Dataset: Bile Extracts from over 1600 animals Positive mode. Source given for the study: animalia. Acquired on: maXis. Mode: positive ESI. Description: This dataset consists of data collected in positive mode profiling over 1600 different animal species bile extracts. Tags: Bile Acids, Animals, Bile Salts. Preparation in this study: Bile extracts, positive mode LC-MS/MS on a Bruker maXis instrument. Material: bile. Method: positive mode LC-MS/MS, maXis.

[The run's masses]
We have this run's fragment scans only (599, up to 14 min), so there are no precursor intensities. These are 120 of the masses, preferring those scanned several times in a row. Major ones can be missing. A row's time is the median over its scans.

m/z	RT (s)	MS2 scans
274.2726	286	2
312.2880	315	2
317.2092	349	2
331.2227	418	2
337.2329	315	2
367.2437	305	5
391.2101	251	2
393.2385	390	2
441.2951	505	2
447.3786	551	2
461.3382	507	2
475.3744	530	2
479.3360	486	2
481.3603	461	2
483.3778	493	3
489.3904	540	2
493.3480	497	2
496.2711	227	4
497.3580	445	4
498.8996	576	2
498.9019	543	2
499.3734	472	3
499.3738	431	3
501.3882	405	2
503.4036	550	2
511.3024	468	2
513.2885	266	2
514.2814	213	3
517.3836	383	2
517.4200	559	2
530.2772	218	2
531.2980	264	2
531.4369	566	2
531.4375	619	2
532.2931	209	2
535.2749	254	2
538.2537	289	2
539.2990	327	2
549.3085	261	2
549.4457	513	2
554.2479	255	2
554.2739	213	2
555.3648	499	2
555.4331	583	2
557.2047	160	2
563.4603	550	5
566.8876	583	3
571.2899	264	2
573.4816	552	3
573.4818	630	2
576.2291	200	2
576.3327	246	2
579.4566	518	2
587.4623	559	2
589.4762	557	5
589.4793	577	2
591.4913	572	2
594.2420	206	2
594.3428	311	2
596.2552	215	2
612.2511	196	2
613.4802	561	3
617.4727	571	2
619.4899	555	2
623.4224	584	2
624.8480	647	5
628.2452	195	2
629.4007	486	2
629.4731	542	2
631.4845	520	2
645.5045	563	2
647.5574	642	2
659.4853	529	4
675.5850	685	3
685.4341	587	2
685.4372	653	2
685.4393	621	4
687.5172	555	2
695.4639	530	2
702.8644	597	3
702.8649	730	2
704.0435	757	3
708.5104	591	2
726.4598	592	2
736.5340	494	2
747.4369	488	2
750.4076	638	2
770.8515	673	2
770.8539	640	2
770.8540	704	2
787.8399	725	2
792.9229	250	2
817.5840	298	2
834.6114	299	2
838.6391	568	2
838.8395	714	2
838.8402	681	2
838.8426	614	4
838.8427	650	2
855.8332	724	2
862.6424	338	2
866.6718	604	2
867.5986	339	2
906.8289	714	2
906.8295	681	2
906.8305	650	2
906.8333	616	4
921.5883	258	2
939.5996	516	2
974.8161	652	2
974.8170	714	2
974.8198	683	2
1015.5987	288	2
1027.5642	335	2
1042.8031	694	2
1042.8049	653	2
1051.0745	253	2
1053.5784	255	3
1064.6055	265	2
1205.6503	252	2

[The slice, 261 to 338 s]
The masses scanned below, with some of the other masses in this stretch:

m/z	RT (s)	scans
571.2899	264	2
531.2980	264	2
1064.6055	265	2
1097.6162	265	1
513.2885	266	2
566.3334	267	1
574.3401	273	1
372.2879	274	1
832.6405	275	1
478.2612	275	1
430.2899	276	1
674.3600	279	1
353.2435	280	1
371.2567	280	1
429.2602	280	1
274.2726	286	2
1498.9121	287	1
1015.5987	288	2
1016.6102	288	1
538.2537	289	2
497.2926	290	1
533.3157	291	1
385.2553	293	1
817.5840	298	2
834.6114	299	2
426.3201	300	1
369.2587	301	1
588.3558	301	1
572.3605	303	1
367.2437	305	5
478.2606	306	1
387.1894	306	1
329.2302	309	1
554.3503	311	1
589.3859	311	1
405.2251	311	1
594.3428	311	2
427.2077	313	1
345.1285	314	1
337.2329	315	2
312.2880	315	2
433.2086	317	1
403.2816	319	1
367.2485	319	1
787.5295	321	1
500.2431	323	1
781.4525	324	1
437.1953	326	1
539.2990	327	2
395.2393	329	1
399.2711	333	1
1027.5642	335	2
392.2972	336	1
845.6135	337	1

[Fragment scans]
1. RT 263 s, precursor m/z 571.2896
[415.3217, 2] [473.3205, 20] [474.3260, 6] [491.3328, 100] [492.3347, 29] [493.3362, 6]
Likely formula C27H48O9S ([M+Na]+, ion C27H48NaO9S+). Likely class: Steroids and steroid derivatives.
Assigned peaks: 473.3205 C27H46NaO5+ (loss of H2O4S); 491.3328 C27H48NaO6+ (loss of SO3)

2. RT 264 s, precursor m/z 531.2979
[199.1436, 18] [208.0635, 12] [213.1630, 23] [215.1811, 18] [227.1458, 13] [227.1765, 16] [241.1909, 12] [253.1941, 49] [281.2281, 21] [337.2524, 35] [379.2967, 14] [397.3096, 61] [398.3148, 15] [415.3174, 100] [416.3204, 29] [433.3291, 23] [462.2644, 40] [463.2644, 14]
Composition C27H47O8S+; not identified further.
Structure candidates for C27H48O9S [M+H-H2O]+, most likely first: 5beta-scymnol sulfate, CC(CCC(O)C(CO)COS(=O)(=O)O)C1CCC2C3C(O)CC4CC(O)CCC4(C)C3CC(O)C12C 0.11; not listed 0.89
Assigned peaks: 213.1630 C16H21+; 227.1458 C13H23OS+; 227.1765 C17H23+; 253.1941 C19H25+; 397.3096 C24H45O2S+ (loss of C3H2O6); 433.3291 C27H45O4+ (loss of H2O4S); 463.2644 C26H39O7+

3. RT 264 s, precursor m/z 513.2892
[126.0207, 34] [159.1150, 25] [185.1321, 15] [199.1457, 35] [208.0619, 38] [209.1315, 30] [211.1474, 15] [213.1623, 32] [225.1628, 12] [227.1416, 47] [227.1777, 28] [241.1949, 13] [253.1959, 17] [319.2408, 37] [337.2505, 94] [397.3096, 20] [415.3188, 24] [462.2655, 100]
Likely formula C27H48O9S ([M+H-2H2O]+, ion C27H45O7S+). Likely class: Steroids and steroid derivatives. A better scan would help confirm this.
Structure candidates for C27H48O9S [M+H-2H2O]+, most likely first: 5beta-scymnol sulfate, CC(CCC(O)C(CO)COS(=O)(=O)O)C1CCC2C3C(O)CC4CC(O)CCC4(C)C3CC(O)C12C 0.32; not listed 0.68
Assigned peaks: 159.1150 C12H15+; 185.1321 C14H17+; 199.1457 C15H19+; 209.1315 C16H17+; 211.1474 C16H19+; 213.1623 C16H21+; 225.1628 C17H21+; 227.1416 C16H19O+; 227.1777 C17H23+; 241.1949 C18H25+; 319.2408 C24H31+; 337.2505 C24H33O+; 397.3096 C24H45O2S+ (loss of C3O5); 415.3188 C27H43O3+ (loss of H2O4S)

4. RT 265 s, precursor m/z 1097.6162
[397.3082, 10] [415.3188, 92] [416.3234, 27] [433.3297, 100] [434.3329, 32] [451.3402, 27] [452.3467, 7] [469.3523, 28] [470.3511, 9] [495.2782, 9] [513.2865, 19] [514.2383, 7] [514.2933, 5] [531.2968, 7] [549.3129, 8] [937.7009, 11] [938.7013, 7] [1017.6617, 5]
Best ion formula, uncertain: C54H97O18S2+.

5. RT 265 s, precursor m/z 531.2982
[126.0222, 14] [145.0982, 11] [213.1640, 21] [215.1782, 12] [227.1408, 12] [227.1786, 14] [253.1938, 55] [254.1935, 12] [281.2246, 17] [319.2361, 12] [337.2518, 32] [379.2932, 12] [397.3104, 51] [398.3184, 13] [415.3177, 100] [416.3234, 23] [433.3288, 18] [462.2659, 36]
Elutes with scan 3, and the two masses fit one molecule, C27H48O9S, as [M+H-2H2O]+ there and [M+H-H2O]+ here. So this ion is probably C27H47O8S+.
Assigned peaks: 213.1640 C16H21+; 215.1782 C16H23+; 227.1408 C16H19O+; 227.1786 C17H23+; 253.1938 C19H25+; 281.2246 C21H29+; 397.3104 C24H45O2S+ (loss of C3H2O6); 433.3288 C27H45O4+ (loss of H2O4S)

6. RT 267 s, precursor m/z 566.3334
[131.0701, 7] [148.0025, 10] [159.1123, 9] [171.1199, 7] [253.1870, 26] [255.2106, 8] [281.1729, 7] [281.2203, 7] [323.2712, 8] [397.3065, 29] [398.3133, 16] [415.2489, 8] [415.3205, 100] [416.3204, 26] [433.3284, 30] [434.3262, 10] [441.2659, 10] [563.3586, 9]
Comes out with scan 1, and together they fit one molecule, C27H48O9S, as [M+Na]+ there and [M+NH4]+ here. So this ion is probably C27H52NO9S+.
Assigned peaks: 131.0701 C6H11O3+; 171.1199 C10H19S+; 255.2106 C19H27+; 281.1729 C16H25O4+; 323.2712 C24H35+; 415.3205 C24H47O3S+ (loss of C3H5NO6); 416.3204 C23H46NO3S+ (loss of C4H6O6); 441.2659 C24H41O5S+

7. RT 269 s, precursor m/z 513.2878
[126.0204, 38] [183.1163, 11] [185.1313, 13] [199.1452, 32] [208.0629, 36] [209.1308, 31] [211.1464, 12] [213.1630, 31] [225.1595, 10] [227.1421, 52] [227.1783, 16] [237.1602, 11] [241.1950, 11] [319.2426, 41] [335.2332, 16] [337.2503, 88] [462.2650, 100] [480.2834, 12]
Likely formula C27H48O9S ([M+H-2H2O]+, ion C27H45O7S+). Likely class: Steroids and steroid derivatives. A better scan would help confirm this.
Structure candidates for C27H48O9S [M+H-2H2O]+, most likely first: 5beta-scymnol sulfate, CC(CCC(O)C(CO)COS(=O)(=O)O)C1CCC2C3C(O)CC4CC(O)CCC4(C)C3CC(O)C12C 0.35; not listed 0.65
Assigned peaks: 183.1163 C14H15+; 185.1313 C14H17+; 209.1308 C16H17+; 211.1464 C16H19+; 213.1630 C16H21+; 227.1421 C16H19O+; 227.1783 C17H23+; 241.1950 C18H25+; 335.2332 C24H31O+; 337.2503 C24H33O+

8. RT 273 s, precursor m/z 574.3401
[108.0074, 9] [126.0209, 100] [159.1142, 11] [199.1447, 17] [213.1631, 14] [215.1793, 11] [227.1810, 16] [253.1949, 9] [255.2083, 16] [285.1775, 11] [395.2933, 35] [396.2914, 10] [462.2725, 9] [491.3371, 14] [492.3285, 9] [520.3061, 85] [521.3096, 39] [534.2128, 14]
Likely formula C29H51NO8S ([M+H]+, ion C29H52NO8S+). Likely class: Steroids and steroid derivatives.
Assigned peaks: 126.0209 C2H8NO3S+; 213.1631 C16H21+; 215.1793 C16H23+; 253.1949 C19H25+; 255.2083 C19H27+; 492.3285 C28H46NO6+; 520.3061 C29H46NO5S+ (loss of 3 H2O)

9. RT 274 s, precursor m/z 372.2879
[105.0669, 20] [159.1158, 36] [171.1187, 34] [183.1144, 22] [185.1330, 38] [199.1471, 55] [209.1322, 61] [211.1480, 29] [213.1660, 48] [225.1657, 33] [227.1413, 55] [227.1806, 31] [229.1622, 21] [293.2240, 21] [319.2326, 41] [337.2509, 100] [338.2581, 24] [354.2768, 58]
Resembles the [M+H-2H2O]+ spectrum of glycocholic acid (CC(CCC(=O)NCC(=O)O)C1CCC2C3C(O)CC4CC(O)CCC4(C)C3CC(O)C12C, m/z 430.2952); the precursor differs by -C2H2O2. Ion formula C24H38NO2+. Treat the relationship as a lead only.
Assigned peaks: 159.1158 C12H15+; 183.1144 C14H15+ (loss of C10H23NO2); 185.1330 C14H17+ (loss of C10H21NO2); 199.1471 C15H19+ (loss of C9H19NO2); 211.1480 C16H19+ (loss of C8H19NO2); 213.1660 C16H21+ (loss of C8H17NO2); 225.1657 C17H21+ (loss of C7H17NO2); 227.1413 C16H19O+ (loss of C8H19NO); 227.1806 C17H23+ (loss of C7H15NO2); 293.2240 C22H29+; 337.2509 C24H33O+ (loss of H2O + NH3); 354.2768 C24H36NO+ (loss of H2O)

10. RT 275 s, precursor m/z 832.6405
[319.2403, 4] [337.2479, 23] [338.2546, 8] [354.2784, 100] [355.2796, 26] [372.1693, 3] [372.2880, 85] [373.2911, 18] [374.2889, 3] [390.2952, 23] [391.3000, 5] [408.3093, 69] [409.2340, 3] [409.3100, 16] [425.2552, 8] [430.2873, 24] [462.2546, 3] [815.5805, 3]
Best ion formula, uncertain: C48H86N3O8+. This ion alone may not settle the call.
Assigned peaks: 337.2479 C19H33N2O3+

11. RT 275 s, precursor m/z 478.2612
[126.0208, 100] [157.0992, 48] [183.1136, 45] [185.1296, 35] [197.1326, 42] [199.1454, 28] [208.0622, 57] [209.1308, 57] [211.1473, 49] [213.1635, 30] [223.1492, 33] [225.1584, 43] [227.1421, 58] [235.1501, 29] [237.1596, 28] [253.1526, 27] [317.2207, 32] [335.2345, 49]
Composition C26H40NO5S+; not identified further. Likely class: Steroids and steroid derivatives.
Assigned peaks: 126.0208 C2H8NO3S+; 157.0992 C12H13+; 197.1326 C15H17+; 199.1454 C15H19+; 209.1308 C16H17+; 211.1473 C16H19+; 213.1635 C16H21+; 227.1421 C16H19O+; 335.2345 C24H31O+

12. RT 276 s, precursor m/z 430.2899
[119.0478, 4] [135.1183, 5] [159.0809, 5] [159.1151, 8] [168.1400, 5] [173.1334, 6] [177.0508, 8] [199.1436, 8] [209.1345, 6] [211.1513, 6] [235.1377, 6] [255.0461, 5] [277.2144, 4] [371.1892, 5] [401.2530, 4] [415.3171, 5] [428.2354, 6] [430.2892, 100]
Best ion formula, uncertain: C26H40NO4+. A better scan would help confirm this.

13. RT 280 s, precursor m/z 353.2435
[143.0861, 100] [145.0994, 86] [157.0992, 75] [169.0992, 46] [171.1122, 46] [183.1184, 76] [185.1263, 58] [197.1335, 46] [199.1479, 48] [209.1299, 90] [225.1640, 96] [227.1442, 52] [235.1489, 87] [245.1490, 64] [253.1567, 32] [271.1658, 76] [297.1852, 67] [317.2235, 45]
Precursor loses 2 H2O to 317.2235. Ranked ion formulas (unconfirmed): C19H33N2O4+ 0.35; C24H33O2+ 0.13.

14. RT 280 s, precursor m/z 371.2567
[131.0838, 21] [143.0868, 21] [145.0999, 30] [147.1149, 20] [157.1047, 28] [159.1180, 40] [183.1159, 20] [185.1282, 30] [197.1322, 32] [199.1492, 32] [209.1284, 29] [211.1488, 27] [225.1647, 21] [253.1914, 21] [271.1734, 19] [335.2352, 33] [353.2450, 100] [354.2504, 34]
Composition C24H35O3+; not identified further. Likely class: Steroids and steroid derivatives.
Assigned peaks: 131.0838 C10H11+; 143.0868 C11H11+; 145.0999 C11H13+; 147.1149 C11H15+; 159.1180 C12H15+; 183.1159 C14H15+ (loss of C10H20O3); 197.1322 C15H17+ (loss of C9H18O3); 199.1492 C15H19+ (loss of C9H16O3); 211.1488 C16H19+ (loss of C8H16O3); 225.1647 C17H21+ (loss of C7H14O3); 335.2352 C24H31O+ (loss of 2 H2O); 353.2450 C24H33O2+ (loss of H2O)

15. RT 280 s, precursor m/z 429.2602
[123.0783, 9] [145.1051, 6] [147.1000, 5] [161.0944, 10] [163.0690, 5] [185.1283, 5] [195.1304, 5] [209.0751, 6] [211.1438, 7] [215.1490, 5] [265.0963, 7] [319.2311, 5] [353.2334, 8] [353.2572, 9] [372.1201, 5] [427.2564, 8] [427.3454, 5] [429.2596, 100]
Best ion formula, uncertain: C24H38NaO5+. A better scan would help confirm this.

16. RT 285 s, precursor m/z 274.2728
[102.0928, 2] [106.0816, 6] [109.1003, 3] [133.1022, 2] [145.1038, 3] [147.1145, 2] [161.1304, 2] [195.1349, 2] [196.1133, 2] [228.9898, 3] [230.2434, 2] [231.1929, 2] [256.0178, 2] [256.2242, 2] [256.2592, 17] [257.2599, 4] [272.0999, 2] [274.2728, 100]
Composition C16H36NO2+; not identified further. A better scan would help confirm this.

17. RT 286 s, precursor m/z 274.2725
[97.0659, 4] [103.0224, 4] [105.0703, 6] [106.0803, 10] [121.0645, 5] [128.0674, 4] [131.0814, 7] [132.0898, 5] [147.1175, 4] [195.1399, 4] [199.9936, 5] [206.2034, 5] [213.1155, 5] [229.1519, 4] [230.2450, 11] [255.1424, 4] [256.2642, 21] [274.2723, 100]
Composition C16H36NO2+; not identified further. A better scan would help confirm this.

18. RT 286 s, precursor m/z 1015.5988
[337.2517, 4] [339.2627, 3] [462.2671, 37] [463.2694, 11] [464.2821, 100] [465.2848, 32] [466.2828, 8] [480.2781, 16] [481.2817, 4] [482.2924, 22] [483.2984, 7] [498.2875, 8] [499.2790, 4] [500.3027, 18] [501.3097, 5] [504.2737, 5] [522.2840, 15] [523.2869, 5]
Best ion formula, uncertain: C54H88NaO16+. This ion alone may not settle the call. Much of the strong signal is not assigned to this ion.

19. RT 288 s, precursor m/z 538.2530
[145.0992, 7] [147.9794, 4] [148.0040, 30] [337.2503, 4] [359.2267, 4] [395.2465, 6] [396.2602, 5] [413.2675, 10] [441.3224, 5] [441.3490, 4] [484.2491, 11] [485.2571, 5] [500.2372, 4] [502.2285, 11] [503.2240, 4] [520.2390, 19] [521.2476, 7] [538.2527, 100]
Precursor loses H2O to 520.2390, 2 H2O to 502.2285. Ranked ion formulas (unconfirmed): C26H42ClNNaO7+ 0.21.

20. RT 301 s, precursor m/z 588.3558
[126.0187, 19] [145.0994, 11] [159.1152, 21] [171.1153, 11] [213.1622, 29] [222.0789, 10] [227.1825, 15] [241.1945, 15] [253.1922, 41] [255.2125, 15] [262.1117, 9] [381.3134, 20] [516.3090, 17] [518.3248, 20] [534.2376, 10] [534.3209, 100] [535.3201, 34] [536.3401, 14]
Best ion formula, uncertain: C30H54NO8S+. This ion alone may not settle the call.
Assigned peaks: 126.0187 C5H4NO3+; 145.0994 C11H13+; 159.1152 C12H15+; 171.1153 C13H15+; 213.1622 C16H21+; 222.0789 C8H16NO4S+; 227.1825 C14H27S+; 241.1945 C18H25+; 253.1922 C19H25+; 262.1117 C11H20NO4S+; 516.3090 C30H46NO4S+; 534.3209 C30H48NO5S+ (loss of 3 H2O)

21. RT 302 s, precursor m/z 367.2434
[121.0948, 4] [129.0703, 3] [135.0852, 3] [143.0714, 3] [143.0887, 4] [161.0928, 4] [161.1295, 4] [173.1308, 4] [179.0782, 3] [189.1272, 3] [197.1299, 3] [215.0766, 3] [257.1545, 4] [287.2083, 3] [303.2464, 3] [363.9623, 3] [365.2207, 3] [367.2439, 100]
Best ion formula, uncertain: C19H36NaO5+. This ion alone may not settle the call.

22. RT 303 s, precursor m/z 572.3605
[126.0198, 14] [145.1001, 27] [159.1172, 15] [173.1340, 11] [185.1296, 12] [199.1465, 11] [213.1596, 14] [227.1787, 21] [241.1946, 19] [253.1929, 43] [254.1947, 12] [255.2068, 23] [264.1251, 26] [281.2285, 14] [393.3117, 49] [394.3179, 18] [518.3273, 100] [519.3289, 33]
Likely formula C30H53NO7S ([M+H]+, ion C30H54NO7S+). Likely class: Steroids and steroid derivatives.
Structure candidates for C30H53NO7S [M+H]+, most likely first: CC(CCC(C)C1CCC2C3C(O)CC4CC(O)CCC4(C)C3CC(O)C12C)C(C)C(=O)NCCS(=O)(=O)O (in silico) 0.11; CC(C)C(CCC(C)C1CCC2C3C(O)CC4CC(O)CCC4(C)C3CC(O)C12C)C(=O)NCCS(=O)(=O)O (in silico) 0.03; not listed 0.86
Assigned peaks: 126.0198 C5H4NO3+; 145.1001 C11H13+; 159.1172 C12H15+; 199.1465 C15H19+; 227.1787 C17H23+; 241.1946 C18H25+; 253.1929 C19H25+; 393.3117 C28H41O+; 518.3273 C30H48NO4S+ (loss of 3 H2O)

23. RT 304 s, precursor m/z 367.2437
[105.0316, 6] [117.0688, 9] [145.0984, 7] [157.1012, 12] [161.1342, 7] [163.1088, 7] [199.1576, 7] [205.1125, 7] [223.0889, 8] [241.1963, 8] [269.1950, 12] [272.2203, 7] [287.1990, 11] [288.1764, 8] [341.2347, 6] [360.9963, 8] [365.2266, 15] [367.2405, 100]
Best ion formula, uncertain: C19H36NaO5+. This ion alone may not settle the call.

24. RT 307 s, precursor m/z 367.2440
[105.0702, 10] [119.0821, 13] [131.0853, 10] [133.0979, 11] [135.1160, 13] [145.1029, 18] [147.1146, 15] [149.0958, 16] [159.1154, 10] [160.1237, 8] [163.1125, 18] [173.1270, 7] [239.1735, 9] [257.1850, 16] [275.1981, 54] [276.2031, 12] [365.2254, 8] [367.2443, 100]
Best ion formula, uncertain: C19H36NaO5+. This ion alone may not settle the call.
Assigned peaks: 105.0702 C8H9+; 131.0853 C10H11+; 149.0958 C10H13O+; 163.1125 C11H15O+; 367.2443 C19H36NaO5+ precursor

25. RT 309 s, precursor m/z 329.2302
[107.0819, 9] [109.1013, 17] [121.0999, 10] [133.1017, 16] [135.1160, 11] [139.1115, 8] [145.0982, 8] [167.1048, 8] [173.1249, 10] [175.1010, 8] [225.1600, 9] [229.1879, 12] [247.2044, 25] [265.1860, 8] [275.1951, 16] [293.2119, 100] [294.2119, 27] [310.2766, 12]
Best ion formula, uncertain: C18H33O5+.
Assigned peaks: 109.1013 C8H13+; 121.0999 C9H13+; 133.1017 C10H13+; 135.1160 C10H15+ (loss of C8H18O5); 139.1115 C9H15O+ (loss of C9H18O4); 167.1048 C10H15O2+ (loss of C8H18O3); 247.2044 C17H27O+; 293.2119 C18H29O3+ (loss of 2 H2O)

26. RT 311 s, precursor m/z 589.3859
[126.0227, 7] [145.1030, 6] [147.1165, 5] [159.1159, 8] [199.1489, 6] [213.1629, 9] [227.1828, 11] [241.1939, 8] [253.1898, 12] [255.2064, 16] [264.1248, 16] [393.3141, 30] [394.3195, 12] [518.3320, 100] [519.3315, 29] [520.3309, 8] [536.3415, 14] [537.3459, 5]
Likely formula C30H53NO7S ([M+NH4]+, ion C30H57N2O7S+). This ion alone may not settle the call.
Assigned peaks: 126.0227 C2H8NO3S+; 145.1030 C8H17S+; 147.1165 C11H15+; 159.1159 C12H15+; 213.1629 C16H21+; 227.1828 C14H27S+; 241.1939 C18H25+; 253.1898 C14H25N2O2+; 255.2064 C14H27N2O2+; 518.3320 C30H48NO4S+; 519.3315 C27H51O7S+ (loss of C3H6N2); 520.3309 C26H50NO7S+ (loss of C4H7N); 536.3415 C30H50NO5S+ (loss of 2 H2O + NH3)

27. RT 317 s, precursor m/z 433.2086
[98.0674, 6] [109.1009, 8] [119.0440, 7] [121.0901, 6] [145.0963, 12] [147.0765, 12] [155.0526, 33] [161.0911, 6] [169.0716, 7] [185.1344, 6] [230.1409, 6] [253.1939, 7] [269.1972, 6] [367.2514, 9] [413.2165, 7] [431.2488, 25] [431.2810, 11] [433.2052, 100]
Precursor loses C12H20O10 to 109.1009.

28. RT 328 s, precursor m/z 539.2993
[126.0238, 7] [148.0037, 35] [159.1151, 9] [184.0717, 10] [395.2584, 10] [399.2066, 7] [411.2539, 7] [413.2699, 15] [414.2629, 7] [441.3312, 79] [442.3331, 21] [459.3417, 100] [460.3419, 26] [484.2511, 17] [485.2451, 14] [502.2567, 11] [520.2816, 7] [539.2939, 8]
Likely formula C27H48O7S ([M+Na]+, ion C27H48NaO7S+). Likely class: Steroids and steroid derivatives. A better scan would help confirm this.
Assigned peaks: 441.3312 C27H46NaO3+ (loss of H2O4S); 459.3417 C27H48NaO4+ (loss of SO3)

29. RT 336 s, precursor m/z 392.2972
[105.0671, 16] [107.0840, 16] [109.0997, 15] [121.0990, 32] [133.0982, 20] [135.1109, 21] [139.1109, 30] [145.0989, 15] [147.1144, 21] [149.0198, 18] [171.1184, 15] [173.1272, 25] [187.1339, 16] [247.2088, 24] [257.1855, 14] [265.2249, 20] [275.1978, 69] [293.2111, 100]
Best ion formula, uncertain: C20H42NO6+. This ion alone may not settle the call.
Assigned peaks: 107.0840 C8H11+; 109.0997 C8H13+; 139.1109 C9H15O+; 171.1184 C13H15+; 187.1339 C10H19O3+; 275.1978 C18H27O2+; 293.2111 C18H29O3+

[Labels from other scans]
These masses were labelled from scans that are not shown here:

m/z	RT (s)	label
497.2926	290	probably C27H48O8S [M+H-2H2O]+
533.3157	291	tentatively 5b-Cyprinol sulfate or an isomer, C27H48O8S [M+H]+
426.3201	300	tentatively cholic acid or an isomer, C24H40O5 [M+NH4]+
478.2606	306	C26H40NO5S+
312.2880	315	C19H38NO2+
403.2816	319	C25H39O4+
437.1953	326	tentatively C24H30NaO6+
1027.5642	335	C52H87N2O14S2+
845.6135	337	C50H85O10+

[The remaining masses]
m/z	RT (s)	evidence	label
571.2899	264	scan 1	probably C27H48O9S [M+Na]+
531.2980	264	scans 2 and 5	C27H47O8S+
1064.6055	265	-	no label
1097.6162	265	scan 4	tentatively C54H97O18S2+
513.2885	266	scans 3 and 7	probably C27H48O9S [M+H-2H2O]+
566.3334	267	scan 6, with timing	probably [M+NH4]+ of the molecule that gives 571.2899 (C27H48O9S)
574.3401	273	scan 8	probably C29H51NO8S [M+H]+
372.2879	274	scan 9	C24H38NO2+
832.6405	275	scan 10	tentatively C48H86N3O8+
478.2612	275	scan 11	C26H40NO5S+
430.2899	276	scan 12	tentatively C26H40NO4+
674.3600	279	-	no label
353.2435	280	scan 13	no label
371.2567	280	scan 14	C24H35O3+
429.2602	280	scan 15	tentatively C24H38NaO5+
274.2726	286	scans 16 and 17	probably C16H36NO2+
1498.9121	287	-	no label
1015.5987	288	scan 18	tentatively C54H88NaO16+ (the spectrum may be mixed)
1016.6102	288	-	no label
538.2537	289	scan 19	no label
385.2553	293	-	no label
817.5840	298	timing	probably [2M+H]+ of the molecule that gives 426.3201 (tentatively cholic acid or an isomer)
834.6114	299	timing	probably [2M+NH4]+ of the molecule that gives 426.3201 (tentatively cholic acid or an isomer)
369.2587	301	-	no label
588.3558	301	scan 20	tentatively C30H54NO8S+
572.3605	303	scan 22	probably C30H53NO7S [M+H]+
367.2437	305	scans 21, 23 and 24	tentatively C19H36NaO5+
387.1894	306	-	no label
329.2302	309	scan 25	tentatively C18H33O5+
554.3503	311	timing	probably [M+H-H2O]+ of the molecule that gives 589.3859 (C30H53NO7S)
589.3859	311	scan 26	probably C30H53NO7S [M+NH4]+
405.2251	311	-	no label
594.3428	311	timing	probably [M+Na]+ of the molecule that gives 589.3859 (C30H53NO7S)
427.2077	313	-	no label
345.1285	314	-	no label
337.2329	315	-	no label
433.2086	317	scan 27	no label
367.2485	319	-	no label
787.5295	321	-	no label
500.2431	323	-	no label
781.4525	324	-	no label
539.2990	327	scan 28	probably C27H48O7S [M+Na]+
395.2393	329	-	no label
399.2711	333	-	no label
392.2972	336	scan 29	tentatively C20H42NO6+

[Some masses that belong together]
- At 264 s, 2 masses probably come from one molecule, C27H48O9S: 571.2899 [M+Na]+ and 566.3334 [M+NH4]+.
- At 300 s, 3 masses probably come from one molecule, tentatively cholic acid or an isomer (C24H40O5): 426.3201 [M+NH4]+, 817.5840 [2M+H]+ and 834.6114 [2M+NH4]+.
- At 311 s, 3 masses probably come from one molecule, C30H53NO7S: 589.3859 [M+NH4]+, 594.3428 [M+Na]+ and 554.3503 [M+H-H2O]+.